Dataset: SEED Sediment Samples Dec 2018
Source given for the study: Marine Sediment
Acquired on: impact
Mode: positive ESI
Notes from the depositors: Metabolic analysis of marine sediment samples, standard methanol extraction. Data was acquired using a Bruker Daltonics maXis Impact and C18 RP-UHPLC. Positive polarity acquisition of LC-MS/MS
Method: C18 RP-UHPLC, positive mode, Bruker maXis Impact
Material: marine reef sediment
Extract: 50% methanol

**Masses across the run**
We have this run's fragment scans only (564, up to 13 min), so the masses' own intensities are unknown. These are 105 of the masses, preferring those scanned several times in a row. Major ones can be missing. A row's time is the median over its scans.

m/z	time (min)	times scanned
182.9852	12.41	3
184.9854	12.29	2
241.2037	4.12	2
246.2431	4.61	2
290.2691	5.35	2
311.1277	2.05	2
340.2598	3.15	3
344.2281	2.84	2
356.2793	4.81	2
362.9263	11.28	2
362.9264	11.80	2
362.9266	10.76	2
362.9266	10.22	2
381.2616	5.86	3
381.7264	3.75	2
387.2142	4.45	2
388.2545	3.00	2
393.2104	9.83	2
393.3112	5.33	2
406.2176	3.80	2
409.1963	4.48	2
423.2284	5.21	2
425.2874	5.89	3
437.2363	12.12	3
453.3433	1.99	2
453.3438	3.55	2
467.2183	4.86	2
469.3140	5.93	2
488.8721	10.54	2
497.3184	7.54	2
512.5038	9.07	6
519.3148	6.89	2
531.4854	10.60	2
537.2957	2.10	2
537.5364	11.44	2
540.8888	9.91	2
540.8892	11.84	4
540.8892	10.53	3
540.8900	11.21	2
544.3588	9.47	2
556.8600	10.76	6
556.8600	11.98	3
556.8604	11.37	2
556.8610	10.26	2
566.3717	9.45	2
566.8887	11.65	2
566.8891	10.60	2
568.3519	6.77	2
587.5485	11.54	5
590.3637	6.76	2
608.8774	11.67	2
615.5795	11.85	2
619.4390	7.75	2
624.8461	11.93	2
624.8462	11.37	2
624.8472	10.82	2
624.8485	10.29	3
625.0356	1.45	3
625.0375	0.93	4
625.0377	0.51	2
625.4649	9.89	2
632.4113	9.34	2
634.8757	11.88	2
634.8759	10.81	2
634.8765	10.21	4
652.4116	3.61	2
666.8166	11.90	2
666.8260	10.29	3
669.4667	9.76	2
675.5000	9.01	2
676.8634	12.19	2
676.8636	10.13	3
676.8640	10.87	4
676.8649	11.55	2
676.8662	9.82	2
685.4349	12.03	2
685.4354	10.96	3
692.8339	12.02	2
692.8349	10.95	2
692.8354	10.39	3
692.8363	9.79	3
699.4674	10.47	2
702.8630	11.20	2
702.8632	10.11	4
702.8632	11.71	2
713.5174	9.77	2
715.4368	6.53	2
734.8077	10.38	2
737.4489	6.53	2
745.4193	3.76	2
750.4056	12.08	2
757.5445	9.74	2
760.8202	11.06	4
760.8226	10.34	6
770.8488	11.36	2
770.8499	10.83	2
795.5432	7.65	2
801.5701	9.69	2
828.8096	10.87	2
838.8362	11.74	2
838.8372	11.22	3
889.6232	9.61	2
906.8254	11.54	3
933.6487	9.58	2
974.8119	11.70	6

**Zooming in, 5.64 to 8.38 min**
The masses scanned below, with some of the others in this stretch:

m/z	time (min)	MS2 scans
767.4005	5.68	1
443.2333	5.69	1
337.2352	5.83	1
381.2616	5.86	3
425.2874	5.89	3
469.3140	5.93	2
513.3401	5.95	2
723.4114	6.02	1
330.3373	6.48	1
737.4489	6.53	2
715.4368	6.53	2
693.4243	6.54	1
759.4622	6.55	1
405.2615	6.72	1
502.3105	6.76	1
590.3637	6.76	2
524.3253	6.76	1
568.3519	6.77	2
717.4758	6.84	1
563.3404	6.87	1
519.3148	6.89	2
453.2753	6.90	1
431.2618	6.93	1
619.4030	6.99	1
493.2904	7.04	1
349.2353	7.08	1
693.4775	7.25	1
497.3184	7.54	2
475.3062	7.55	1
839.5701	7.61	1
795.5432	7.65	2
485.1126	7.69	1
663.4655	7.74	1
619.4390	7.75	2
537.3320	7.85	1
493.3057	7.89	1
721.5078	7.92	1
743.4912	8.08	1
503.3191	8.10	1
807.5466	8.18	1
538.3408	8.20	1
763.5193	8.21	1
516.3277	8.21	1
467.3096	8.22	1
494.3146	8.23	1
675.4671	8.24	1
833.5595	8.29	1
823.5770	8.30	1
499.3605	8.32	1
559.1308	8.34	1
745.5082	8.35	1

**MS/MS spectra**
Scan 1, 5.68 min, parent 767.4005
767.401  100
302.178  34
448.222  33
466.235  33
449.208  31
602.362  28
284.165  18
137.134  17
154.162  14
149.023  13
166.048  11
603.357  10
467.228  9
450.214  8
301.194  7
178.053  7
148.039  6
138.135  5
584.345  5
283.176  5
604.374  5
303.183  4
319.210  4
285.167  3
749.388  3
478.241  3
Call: Likely formula C44H54N4O8 ([M+H]+, ion C44H55N4O8+). (p = 0.81).
Assigned peaks: 148.039 C8H6NO2+; 149.023 C8H5O3+; 283.176 C13H23N4O3+; 284.165 C18H22NO2+; 301.194 C23H25+; 302.178 C21H22N2+•; 448.222 C26H30N3O4+; 449.208 C26H29N2O5+; 467.228 C25H31N4O5+; 584.345 C33H48N2O7+•; 602.362 C41H48NO3+ (C3H7N3O5 lost); 603.357 C40H47N2O3+ (C4H8N2O5 lost); 604.374 C36H50N3O5+ (C8H5NO3 lost); 749.388 C44H53N4O7+ (H2O lost); 767.401 precursor

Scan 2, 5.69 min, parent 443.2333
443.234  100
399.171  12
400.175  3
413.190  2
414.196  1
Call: Ion formula C28H31N2O3+; adduct and structure open. This scan alone may not settle the call. (p = 0.98).
Assigned peaks: 399.171 C25H23N2O3+ (C3H8 lost); 443.234 precursor

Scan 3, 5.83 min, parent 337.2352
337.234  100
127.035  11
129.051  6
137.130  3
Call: Tentative composition C18H34NaO4+. This scan alone may not settle the call.

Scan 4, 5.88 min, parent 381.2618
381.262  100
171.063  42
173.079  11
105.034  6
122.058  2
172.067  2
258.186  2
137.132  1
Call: Candidate ion formulas, none certain: C20H38NaO5+, score 0.09.

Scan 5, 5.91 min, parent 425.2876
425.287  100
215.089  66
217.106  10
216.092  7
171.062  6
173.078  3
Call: Likely formula C22H42O6 ([M+Na]+, ion C22H42NaO6+). (p = 0.76).
Assigned peaks: 171.062 C6H12NaO4+; 173.078 C6H14NaO4+; 215.089 C8H16NaO5+; 217.106 C10H17O5+; 425.287 precursor

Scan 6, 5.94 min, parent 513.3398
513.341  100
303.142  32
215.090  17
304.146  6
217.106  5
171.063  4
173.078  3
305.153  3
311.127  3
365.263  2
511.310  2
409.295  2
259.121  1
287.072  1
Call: Likely formula C26H50O8 ([M+Na]+, ion C26H50NaO8+). (p = 0.76).
Assigned peaks: 171.063 C6H12NaO4+; 173.078 C6H14NaO4+; 303.142 C12H24NaO7+; 409.295 C24H41O5+; 513.341 precursor

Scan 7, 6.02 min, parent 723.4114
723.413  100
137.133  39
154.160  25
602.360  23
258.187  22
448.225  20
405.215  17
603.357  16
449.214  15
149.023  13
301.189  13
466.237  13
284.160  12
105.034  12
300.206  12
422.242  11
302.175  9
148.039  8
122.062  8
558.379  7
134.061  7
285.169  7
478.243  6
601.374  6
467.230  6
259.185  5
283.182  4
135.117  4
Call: Likely formula C43H54N4O6 ([M+H]+, ion C43H55N4O6+). (p = 0.79).
Assigned peaks: 105.034 C7H5O+; 135.117 C10H15+; 137.133 C10H17+; 148.039 C8H6NO2+; 149.023 C8H5O3+; 154.160 C10H20N+; 284.160 C13H22N3O4+; 285.169 C15H25O5+; 300.206 C18H26N3O+; 302.175 C18H24NO3+; 405.215 C25H29N2O3+; 422.242 C25H32N3O3+; 466.237 C31H32NO3+; 601.374 C36H49N4O4+ (C7H6O2 lost); 603.357 C40H47N2O3+ (C3H8N2O3 lost); 723.413 precursor

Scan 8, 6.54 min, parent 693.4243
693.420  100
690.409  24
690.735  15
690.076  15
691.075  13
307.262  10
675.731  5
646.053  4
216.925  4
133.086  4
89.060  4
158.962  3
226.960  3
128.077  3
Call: Fragments with one fitting formula: 133.086 C6H13O3+, 89.060 C4H9O2+. Commonly read as 133.086 (polyethylene glycol unit), 89.060 (polyethylene glycol unit), though other structures fit.

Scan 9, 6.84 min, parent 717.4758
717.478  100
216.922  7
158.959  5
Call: Tentative composition C44H66N2O4P+. This scan alone may not settle the call.

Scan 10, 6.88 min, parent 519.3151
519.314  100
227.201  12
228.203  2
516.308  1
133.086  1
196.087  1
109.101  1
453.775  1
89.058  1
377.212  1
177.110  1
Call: Fragments with one fitting formula: 133.086 C6H13O3+, 109.101 C8H13+.

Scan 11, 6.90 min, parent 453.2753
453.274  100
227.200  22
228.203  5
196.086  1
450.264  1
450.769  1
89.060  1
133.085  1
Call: [M+H]+ of C27H36N2O4; best candidate, uncertain: Repaglinide, CCOc1cc(CC(=O)NC(CC(C)C)c2ccccc2N2CCCCC2)ccc1C(=O)O. This scan alone may not settle the call. (p = 0.56).
Chance of each structure for C27H36N2O4 [M+H]+: Repaglinide, CCOc1cc(CC(=O)NC(CC(C)C)c2ccccc2N2CCCCC2)ccc1C(=O)O (0.56); other (0.44)
Assigned peaks: 227.200 C14H27O2+; 453.274 precursor

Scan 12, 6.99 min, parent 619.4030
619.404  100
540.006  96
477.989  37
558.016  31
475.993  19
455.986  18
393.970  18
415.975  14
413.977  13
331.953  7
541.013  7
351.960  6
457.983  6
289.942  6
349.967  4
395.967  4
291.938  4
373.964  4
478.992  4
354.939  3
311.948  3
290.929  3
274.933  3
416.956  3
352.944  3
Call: Tentative composition C30H60NaO11+. Some main peaks are unassigned, so the spectrum may be mixed.

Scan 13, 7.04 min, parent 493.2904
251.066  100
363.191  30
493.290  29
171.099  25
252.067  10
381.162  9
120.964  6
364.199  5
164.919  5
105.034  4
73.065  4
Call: Likely formula C22H47O8P ([M+Na]+, ion C22H47NaO8P+). (p = 0.82).
Assigned peaks: 171.099 C7H16NaO3+; 251.066 C7H17NaO6P+; 363.191 C15H33NaO6P+ (C7H14O2 lost); 493.290 precursor

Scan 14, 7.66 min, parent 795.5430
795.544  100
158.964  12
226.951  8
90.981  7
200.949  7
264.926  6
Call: Tentative composition C39H80NaO14+. Another ion of the same compound would help confirm this.

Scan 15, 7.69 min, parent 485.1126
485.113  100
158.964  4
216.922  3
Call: Tentative composition C23H21F3N2NaO3S+. Another ion of the same compound would help confirm this. (p = 0.90)

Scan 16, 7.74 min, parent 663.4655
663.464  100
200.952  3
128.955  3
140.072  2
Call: Ion formula C33H68NaO11+; adduct and structure open. Another ion of the same compound would help confirm this.

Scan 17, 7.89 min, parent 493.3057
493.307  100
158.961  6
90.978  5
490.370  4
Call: Tentative composition C30H41N2O4+. This scan alone may not settle the call.

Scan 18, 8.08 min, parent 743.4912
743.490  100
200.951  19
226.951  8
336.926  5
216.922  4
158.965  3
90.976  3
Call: Tentative composition C38H72NaO12+. Another ion of the same compound would help confirm this.

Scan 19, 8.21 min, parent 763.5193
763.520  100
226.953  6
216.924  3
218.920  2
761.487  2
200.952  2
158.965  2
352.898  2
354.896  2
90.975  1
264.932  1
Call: Tentative composition C38H76NaO13+. This scan alone may not settle the call.

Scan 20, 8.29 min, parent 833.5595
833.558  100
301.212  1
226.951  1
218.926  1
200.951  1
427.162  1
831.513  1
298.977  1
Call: Tentative composition C42H82NaO14+. Another ion of the same compound would help confirm this.

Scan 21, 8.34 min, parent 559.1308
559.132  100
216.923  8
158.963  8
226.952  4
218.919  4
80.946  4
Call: Reads as siloxane background ion. This scan alone may not settle the call. (p = 0.91)

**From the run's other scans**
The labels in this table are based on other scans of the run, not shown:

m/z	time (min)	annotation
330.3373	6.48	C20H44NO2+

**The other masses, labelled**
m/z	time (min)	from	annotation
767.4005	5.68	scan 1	probably C44H54N4O8 [M+H]+
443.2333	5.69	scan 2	probably C28H31N2O3+
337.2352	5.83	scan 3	tentatively C18H34NaO4+, in a PEG-type series, so probably a contaminant
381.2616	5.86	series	probably an ethoxylated polymer, in a series with steps of C2H4O
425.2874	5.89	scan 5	probably C22H42O6 [M+Na]+, in a PEG-type series, so probably a contaminant
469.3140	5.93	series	probably an ethoxylated polymer, in a series with steps of C2H4O
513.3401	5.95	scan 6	probably C26H50O8 [M+Na]+, in a PEG-type series, so probably a contaminant
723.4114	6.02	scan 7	probably C43H54N4O6 [M+H]+
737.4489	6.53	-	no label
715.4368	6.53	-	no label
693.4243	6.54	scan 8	no label
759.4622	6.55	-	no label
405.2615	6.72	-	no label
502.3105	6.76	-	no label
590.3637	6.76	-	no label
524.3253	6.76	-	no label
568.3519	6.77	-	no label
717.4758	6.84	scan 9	tentatively C44H66N2O4P+
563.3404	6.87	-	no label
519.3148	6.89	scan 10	no label
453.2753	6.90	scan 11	tentatively Repaglinide, C27H36N2O4 [M+H]+
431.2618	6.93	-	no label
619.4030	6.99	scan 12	tentatively C30H60NaO11+ (the spectrum may be mixed)
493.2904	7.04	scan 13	probably C22H47O8P [M+Na]+
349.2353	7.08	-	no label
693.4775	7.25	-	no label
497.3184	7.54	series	probably an ethoxylated polymer, in a series with steps of C2H4O
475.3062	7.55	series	probably an ethoxylated polymer, in a series with steps of C2H4O
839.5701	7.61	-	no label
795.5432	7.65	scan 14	tentatively C39H80NaO14+
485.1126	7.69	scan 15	tentatively C23H21F3N2NaO3S+
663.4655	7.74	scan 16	probably C33H68NaO11+
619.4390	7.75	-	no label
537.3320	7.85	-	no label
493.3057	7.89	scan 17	tentatively C30H41N2O4+
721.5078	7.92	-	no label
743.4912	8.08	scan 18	tentatively C38H72NaO12+, in a PEG-type series, so probably a contaminant
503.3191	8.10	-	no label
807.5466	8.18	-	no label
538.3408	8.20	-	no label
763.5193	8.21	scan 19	tentatively C38H76NaO13+
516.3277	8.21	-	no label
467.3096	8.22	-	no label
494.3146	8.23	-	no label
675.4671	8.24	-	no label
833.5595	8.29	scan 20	tentatively C42H82NaO14+
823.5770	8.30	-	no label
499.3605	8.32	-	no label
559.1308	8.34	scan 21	probably a siloxane background ion
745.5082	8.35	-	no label